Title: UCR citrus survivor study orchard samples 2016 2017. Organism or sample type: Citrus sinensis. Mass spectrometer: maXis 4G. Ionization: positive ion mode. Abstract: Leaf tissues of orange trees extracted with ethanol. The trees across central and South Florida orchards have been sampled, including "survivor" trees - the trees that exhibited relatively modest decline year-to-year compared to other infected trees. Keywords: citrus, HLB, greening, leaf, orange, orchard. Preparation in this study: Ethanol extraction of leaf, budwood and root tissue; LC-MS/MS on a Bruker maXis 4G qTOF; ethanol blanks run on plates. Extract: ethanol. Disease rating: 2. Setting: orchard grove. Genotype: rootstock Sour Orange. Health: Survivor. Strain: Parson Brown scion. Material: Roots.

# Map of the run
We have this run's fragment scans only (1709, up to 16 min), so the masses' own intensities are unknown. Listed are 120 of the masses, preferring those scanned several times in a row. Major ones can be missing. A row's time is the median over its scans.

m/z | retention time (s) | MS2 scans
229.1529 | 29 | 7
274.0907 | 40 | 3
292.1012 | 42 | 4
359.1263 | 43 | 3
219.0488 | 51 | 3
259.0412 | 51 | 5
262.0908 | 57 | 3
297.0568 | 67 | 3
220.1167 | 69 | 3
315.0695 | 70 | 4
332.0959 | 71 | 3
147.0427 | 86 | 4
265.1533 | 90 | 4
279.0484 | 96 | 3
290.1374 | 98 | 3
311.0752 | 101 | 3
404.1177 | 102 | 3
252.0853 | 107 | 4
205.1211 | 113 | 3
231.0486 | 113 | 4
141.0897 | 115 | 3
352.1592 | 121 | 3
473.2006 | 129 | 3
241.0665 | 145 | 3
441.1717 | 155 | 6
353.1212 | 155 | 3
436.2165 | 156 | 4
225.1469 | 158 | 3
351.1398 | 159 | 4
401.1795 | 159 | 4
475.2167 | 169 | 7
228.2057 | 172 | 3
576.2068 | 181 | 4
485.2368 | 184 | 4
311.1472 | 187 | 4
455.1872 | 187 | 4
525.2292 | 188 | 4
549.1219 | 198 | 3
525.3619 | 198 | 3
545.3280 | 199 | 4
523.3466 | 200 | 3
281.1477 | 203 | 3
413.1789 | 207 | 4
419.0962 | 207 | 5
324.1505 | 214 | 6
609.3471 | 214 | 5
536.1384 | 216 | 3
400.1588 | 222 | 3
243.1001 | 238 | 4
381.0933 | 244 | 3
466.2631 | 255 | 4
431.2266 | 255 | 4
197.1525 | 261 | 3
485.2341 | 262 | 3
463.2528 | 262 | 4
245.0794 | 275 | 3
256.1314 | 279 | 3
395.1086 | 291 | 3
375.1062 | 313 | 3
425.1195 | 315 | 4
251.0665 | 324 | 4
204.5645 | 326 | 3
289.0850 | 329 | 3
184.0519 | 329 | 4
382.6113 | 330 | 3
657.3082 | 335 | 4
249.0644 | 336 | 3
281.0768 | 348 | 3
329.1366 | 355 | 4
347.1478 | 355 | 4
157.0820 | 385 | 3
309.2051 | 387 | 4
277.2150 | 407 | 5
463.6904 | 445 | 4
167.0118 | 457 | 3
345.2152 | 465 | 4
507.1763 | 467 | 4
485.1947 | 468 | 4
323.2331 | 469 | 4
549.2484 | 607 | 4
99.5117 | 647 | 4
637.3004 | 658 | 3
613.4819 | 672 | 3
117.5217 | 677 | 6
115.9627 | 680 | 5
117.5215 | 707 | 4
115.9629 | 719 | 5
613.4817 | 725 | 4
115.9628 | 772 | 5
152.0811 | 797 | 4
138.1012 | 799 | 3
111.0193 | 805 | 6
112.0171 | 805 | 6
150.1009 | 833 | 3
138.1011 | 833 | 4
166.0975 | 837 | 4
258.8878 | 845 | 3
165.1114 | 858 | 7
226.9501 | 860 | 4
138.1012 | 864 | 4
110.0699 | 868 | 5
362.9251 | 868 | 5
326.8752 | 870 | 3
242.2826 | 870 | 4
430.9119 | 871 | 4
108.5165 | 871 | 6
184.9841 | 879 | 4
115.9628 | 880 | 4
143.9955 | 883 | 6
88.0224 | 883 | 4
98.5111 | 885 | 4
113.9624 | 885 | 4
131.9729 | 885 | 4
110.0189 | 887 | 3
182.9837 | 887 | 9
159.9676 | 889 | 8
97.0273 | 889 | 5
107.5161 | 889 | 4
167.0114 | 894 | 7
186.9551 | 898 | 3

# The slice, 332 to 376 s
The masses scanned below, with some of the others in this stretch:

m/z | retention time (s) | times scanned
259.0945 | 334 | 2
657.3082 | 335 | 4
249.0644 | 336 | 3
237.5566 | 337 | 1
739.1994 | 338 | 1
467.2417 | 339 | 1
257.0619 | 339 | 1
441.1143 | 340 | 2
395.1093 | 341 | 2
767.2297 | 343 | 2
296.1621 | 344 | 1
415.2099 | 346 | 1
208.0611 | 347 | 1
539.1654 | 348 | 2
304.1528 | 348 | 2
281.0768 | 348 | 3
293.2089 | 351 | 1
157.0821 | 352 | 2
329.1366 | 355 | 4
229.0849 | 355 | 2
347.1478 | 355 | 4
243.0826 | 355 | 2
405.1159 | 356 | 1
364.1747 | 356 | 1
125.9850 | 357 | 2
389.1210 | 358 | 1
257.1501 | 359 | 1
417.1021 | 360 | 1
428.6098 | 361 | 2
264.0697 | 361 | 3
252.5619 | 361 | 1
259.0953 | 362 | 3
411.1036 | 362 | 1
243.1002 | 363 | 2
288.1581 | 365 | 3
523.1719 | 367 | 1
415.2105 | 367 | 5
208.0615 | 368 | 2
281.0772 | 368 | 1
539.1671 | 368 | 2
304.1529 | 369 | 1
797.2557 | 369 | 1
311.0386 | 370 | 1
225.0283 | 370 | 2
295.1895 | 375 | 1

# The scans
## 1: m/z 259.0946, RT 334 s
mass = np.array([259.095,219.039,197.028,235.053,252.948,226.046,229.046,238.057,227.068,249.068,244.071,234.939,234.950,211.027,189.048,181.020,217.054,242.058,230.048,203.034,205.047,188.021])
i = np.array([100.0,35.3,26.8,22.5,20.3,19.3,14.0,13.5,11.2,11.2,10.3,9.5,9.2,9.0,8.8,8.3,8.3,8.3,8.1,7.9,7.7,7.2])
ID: Ion formula C15H15O4+; adduct and structure open. A better scan would help confirm this. Some main peaks are unassigned, so the spectrum may be mixed.

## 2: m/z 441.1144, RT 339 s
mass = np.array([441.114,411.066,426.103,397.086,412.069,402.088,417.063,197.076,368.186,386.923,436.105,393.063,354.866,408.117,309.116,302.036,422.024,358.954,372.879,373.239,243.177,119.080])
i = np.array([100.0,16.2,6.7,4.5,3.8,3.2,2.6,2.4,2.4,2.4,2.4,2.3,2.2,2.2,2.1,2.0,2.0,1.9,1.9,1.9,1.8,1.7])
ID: Ion formula C21H22NaO9+; adduct and structure open. A better scan would help confirm this.

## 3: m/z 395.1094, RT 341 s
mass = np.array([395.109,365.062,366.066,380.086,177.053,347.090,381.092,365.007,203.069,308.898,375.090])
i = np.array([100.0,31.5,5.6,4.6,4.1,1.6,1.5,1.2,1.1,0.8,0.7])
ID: Ion formula C20H20NaO7+; adduct and structure open. A better scan would help confirm this.

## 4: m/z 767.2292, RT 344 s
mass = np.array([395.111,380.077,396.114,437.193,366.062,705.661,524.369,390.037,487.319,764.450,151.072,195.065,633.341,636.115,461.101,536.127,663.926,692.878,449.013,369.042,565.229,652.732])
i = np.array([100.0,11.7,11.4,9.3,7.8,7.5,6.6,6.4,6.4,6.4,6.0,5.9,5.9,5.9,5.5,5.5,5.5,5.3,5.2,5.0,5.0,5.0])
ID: Tentative composition C40H40NaO14+. A better scan would help confirm this.
Peak formulas, by exact mass:
  151.072 = C7H12NaO2+
  369.042 = C15H13O11+
  395.111 = C13H24NaO12+
  437.193 = C26H29O6+
  461.101 = C20H22NaO11+
  565.229 = C37H34NaO4+

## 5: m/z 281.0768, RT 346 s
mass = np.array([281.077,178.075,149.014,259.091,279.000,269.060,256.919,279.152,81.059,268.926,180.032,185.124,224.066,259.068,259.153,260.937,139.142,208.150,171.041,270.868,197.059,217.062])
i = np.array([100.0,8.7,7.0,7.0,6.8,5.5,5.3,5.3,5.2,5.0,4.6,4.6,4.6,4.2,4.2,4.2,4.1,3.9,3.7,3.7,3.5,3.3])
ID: Tentative composition C15H14NaO4+. A better scan would help confirm this.

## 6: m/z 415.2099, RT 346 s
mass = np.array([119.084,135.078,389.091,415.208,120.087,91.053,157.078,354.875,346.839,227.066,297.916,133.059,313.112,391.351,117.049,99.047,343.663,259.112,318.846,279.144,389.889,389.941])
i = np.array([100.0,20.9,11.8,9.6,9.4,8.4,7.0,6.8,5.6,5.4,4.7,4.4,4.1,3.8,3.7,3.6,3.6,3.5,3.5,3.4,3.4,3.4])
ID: Likely formula C24H30O6 ([M+H]+, ion C24H31O6+). A better scan would help confirm this.
Peak formulas, by exact mass:
  91.053 = C7H7+
  119.084 = C9H11+
  415.208 = C24H31O6+ (precursor)

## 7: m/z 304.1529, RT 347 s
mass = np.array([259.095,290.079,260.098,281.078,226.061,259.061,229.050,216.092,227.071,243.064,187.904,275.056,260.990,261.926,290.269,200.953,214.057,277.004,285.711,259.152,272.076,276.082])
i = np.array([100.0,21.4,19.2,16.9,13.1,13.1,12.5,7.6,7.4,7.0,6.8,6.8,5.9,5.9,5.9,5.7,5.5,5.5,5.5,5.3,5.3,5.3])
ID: Tentative composition C17H22NO4+.
Peak formulas, by exact mass:
  226.061 = C14H10O3+•
  259.095 = C15H15O4+ loss of C2H7N

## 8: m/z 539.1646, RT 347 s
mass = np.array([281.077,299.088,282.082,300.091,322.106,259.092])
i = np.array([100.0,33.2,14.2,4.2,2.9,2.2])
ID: Ion formula C30H28NaO8+; adduct and structure open.
Peak formulas, by exact mass:
  281.077 = C15H14NaO4+
  299.088 = C17H15O5+

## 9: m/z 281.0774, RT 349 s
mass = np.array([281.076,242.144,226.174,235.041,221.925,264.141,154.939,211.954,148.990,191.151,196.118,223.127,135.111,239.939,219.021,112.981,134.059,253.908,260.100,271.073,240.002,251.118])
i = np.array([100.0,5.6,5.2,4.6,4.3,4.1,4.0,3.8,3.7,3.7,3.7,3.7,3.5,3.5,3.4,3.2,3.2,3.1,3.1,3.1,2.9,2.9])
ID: Tentative composition C15H14NaO4+. A better scan would help confirm this.

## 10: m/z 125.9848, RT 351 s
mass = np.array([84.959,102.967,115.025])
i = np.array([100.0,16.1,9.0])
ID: Probably not a sample metabolite as such: calcium adduct ion, CaC3H4NO2+. A better scan would help confirm this.

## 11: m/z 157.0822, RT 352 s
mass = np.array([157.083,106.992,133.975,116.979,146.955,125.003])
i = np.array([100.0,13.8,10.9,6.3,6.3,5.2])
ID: Tentative composition C6H14NaO3+. This spectrum alone may not be enough to confirm it.

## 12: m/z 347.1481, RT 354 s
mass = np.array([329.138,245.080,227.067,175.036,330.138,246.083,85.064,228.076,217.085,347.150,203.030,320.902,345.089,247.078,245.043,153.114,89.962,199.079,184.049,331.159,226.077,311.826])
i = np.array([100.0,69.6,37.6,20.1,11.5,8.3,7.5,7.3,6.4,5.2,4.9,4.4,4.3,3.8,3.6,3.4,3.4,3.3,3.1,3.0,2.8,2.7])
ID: Tentative composition C19H23O6+. A better scan would help confirm this.

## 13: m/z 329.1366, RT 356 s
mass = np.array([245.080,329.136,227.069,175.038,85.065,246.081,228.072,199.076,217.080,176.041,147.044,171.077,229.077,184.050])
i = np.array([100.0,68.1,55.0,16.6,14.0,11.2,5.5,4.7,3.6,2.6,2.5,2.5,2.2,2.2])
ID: Ion formula C19H21O5+; adduct and structure open. Likely class: Coumarins and derivatives.
Chance of each structure for C19H22O6 [M+H-H2O]+:
  CC(C)CC(=O)OC1C(O)c2c(ccc3ccc(=O)oc23)OC1(C)C (0.13)
  something else (0.87)
Peak formulas, by exact mass:
  85.065 = C5H9O+
  175.038 = C10H7O3+ loss of C9H14O2
  227.069 = C14H11O3+ loss of C5H10O2
  245.080 = C14H13O4+ loss of C5H8O
  329.136 = C19H21O5+ (precursor)

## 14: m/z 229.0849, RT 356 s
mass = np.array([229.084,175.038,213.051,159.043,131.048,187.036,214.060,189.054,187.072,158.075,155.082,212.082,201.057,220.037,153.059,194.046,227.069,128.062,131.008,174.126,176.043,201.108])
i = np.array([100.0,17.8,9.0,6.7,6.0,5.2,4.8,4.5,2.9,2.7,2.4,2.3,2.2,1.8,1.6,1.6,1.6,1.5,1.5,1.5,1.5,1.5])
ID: Likely formula C14H12O3 ([M+H]+, ion C14H13O3+). Likely class: Coumarins and derivatives. A better scan would help confirm this.
Chance of each structure for C14H12O3 [M+H]+:
  Seselin, CC1(C)C=Cc2c(ccc3ccc(=O)oc23)O1 (0.08)
  angenomalin, C=C(C)C1Cc2c(ccc3ccc(=O)oc23)O1 (0.07)
  something else (0.85)
Peak formulas, by exact mass:
  131.048 = C9H7O+ loss of C5H6O2
  159.043 = C10H7O2+ loss of C4H6O
  175.038 = C10H7O3+ loss of C4H6
  212.082 = C14H12O2+•
  214.060 = C13H10O3+•
  229.084 = C14H13O3+ (precursor)

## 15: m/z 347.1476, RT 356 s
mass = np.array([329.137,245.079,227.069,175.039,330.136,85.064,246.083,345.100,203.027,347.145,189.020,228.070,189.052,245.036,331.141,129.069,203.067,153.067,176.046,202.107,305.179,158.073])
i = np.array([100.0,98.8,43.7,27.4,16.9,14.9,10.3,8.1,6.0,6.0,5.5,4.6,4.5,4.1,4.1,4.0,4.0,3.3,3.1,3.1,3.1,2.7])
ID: Likely formula C19H22O6 ([M+H]+, ion C19H23O6+). A better scan would help confirm this.
Chance of each structure for C19H22O6 [M+H]+:
  CC(C)CC(=O)OC1C(O)c2c(ccc3ccc(=O)oc23)OC1(C)C (0.31)
  CCC(C)C(=O)OC1C(O)c2c(ccc3ccc(=O)oc23)OC1(C)C (0.05)
  something else (0.64)
Peak formulas, by exact mass:
  85.064 = C5H9O+
  227.069 = C14H11O3+ loss of C5H12O3
  245.079 = C14H13O4+ loss of C5H10O2
  329.137 = C19H21O5+ loss of H2O
  347.145 = C19H23O6+ (precursor)

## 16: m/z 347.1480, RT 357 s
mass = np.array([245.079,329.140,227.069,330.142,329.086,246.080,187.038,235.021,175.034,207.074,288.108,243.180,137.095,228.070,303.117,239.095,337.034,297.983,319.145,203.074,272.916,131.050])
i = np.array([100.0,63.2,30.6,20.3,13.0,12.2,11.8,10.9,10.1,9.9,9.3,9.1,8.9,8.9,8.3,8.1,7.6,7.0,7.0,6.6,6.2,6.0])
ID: Likely formula C19H22O6 ([M+H]+, ion C19H23O6+). A better scan would help confirm this.
Chance of each structure for C19H22O6 [M+H]+:
  CC(C)CC(=O)OC1C(O)c2c(ccc3ccc(=O)oc23)OC1(C)C (0.31)
  CCC(C)C(=O)OC1C(O)c2c(ccc3ccc(=O)oc23)OC1(C)C (0.05)
  something else (0.64)
Peak formulas, by exact mass:
  137.095 = C9H13O+
  187.038 = C11H7O3+ loss of C8H16O3
  227.069 = C14H11O3+ loss of C5H12O3
  245.079 = C14H13O4+ loss of C5H10O2

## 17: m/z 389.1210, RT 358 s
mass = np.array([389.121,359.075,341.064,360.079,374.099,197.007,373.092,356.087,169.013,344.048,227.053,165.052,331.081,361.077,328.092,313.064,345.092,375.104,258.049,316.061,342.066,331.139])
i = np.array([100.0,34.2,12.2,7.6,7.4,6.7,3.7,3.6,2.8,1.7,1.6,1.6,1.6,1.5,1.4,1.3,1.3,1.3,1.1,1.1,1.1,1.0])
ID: [M+H]+ of C20H20O8: 5-Demethylnobiletin, COc1ccc(-c2cc(=O)c3c(O)c(OC)c(OC)c(OC)c3o2)cc1OC, or an isomer much like it. Likely class: Flavonoids.
Chance of each structure for C20H20O8 [M+H]+:
  5-Demethylnobiletin, COc1ccc(-c2cc(=O)c3c(O)c(OC)c(OC)c(OC)c3o2)cc1OC (0.42)
  UNII-8YB4C23QVN, COc1ccc(-c2cc(=O)c3c(OC)c(OC)c(O)c(OC)c3o2)cc1OC (0.07)
  something else (0.51)
Peak formulas, by exact mass:
  197.007 = C8H5O6+ loss of C12H16O2
  227.053 = C10H11O6+ loss of C10H10O2
  341.064 = C18H13O7+
  356.087 = C19H16O7+•
  359.075 = C18H15O8+ loss of C2H6
  389.121 = C20H21O8+ (precursor)

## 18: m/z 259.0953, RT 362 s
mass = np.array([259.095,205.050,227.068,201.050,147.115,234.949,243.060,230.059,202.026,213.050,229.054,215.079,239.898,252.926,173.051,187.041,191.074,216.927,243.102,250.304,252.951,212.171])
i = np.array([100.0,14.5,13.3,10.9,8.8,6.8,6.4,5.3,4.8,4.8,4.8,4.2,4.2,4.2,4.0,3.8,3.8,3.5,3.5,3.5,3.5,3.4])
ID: Tentative composition C15H15O4+.

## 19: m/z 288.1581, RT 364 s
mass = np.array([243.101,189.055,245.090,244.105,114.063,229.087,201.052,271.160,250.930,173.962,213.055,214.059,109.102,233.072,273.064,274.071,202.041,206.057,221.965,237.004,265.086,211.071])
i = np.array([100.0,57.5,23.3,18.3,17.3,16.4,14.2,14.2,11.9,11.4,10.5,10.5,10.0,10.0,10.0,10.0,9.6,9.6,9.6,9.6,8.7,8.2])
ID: Tentative composition C17H22NO3+.

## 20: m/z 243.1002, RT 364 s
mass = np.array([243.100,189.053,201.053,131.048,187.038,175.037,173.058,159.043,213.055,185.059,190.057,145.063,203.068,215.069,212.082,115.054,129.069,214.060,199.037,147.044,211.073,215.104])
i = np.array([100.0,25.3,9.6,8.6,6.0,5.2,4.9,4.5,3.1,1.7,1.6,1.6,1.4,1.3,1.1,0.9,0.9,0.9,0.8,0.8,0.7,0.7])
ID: Ion formula C15H15O3+; adduct and structure open. Likely class: Coumarins and derivatives.
Peak formulas, by exact mass:
  131.048 = C9H7O+ loss of C6H8O2
  145.063 = C10H9O+ loss of C5H6O2
  159.043 = C10H7O2+ loss of C5H8O
  173.058 = C11H9O2+ loss of C4H6O
  175.037 = C10H7O3+ loss of C5H8
  187.038 = C11H7O3+ loss of C4H8
  189.053 = C11H9O3+ loss of C4H6
  201.053 = C12H9O3+ loss of C3H6
  203.068 = C12H11O3+ loss of C3H4
  215.069 = C13H11O3+ loss of C2H4
  243.100 = C15H15O3+ (precursor)

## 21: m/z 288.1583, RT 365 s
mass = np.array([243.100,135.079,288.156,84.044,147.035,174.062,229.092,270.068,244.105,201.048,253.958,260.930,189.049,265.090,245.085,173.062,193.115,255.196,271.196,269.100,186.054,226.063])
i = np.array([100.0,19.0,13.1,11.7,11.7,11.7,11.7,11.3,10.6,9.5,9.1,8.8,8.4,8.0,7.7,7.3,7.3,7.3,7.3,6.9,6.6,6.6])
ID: Tentative composition C17H22NO3+.
Chance of each structure for C17H21NO3 [M+H]+:
  CN(C)Cc1c(O)ccc2c3c(c(=O)oc12)CCCCC3 (0.14)
  something else (0.86)
Peak formulas, by exact mass:
  84.044 = C4H6NO+
  135.079 = C9H11O+ loss of C8H11NO2
  186.054 = C11H8NO2+ loss of C6H14O
  243.100 = C15H15O3+ loss of C2H7N
  288.156 = C17H22NO3+ (precursor)

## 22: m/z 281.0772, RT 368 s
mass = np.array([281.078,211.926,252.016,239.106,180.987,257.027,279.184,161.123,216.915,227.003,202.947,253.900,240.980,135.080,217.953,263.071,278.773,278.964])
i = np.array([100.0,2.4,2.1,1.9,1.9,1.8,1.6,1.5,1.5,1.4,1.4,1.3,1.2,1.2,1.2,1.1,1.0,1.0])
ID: Ion formula C15H14NaO4+; adduct and structure open. Another ion of the same compound would help confirm this.

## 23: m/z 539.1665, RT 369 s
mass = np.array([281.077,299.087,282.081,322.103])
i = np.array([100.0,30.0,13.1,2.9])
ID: Ion formula C30H28NaO8+; adduct and structure open.
Peak formulas, by exact mass:
  281.077 = C15H14NaO4+
  299.087 = C15H16NaO5+

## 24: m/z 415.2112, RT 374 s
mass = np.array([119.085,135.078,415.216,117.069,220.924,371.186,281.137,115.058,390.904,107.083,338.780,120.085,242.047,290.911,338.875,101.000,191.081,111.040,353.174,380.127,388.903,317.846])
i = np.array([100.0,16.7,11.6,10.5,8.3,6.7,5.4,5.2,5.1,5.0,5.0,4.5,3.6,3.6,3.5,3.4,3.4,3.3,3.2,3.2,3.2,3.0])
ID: Tentative composition C24H31O6+. A better scan would help confirm this.
Peak formulas, by exact mass:
  117.069 = C9H9+
  119.085 = C9H11+

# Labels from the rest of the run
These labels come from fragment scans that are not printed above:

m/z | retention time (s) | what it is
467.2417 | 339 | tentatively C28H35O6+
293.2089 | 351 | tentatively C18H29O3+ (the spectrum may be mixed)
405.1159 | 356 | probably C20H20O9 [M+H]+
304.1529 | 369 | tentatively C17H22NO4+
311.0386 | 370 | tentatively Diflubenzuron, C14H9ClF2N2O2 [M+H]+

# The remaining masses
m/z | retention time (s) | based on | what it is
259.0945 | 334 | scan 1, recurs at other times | probably C15H15O4+ (the spectrum may be mixed) (perhaps background, or a peak's tail)
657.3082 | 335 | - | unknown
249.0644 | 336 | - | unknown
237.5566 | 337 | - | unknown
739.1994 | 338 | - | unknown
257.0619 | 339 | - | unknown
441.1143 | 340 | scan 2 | probably C21H22NaO9+
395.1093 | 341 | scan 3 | probably C20H20NaO7+
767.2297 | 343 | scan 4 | tentatively C40H40NaO14+
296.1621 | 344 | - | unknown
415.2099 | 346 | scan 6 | probably C24H30O6 [M+H]+
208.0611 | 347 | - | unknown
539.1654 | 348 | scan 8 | C30H28NaO8+
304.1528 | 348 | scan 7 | tentatively C17H22NO4+
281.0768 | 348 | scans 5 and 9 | tentatively C15H14NaO4+
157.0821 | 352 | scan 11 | tentatively C6H14NaO3+
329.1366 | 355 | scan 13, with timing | probably [M+H-H2O]+ of the molecule that gives 347.1478 (C19H22O6)
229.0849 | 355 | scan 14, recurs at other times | probably C14H12O3 [M+H]+ (perhaps background, or a peak's tail)
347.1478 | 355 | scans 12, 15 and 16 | probably C19H22O6 [M+H]+
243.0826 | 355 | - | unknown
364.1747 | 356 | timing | probably [M+NH4]+ of the molecule that gives 347.1478 (C19H22O6)
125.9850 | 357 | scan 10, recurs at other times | probably a calcium adduct ion (perhaps background, or a peak's tail)
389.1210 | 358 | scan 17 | 5-Demethylnobiletin or an isomer, C20H20O8 [M+H]+
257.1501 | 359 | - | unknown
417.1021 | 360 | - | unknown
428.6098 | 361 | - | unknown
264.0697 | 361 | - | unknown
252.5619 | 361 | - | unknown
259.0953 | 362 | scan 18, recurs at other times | tentatively C15H15O4+ (perhaps background, or a peak's tail)
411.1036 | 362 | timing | probably [M+Na]+ of the molecule that gives 389.1210 (5-Demethylnobiletin or an isomer)
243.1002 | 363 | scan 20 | C15H15O3+
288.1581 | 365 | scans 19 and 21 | tentatively C17H22NO3+
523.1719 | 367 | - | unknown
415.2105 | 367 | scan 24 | tentatively C24H31O6+
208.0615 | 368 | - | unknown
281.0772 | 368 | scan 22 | probably C15H14NaO4+
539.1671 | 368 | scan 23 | C30H28NaO8+
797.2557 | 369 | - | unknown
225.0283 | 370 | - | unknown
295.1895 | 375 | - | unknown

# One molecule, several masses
- At 355 s, 3 masses probably come from one molecule, C19H22O6: 347.1478 [M+H]+, 364.1747 [M+NH4]+ and 329.1366 [M+H-H2O]+.
- At 358 s, 2 masses probably come from one molecule, 5-Demethylnobiletin or an isomer (C20H20O8): 389.1210 [M+H]+ and 411.1036 [M+Na]+.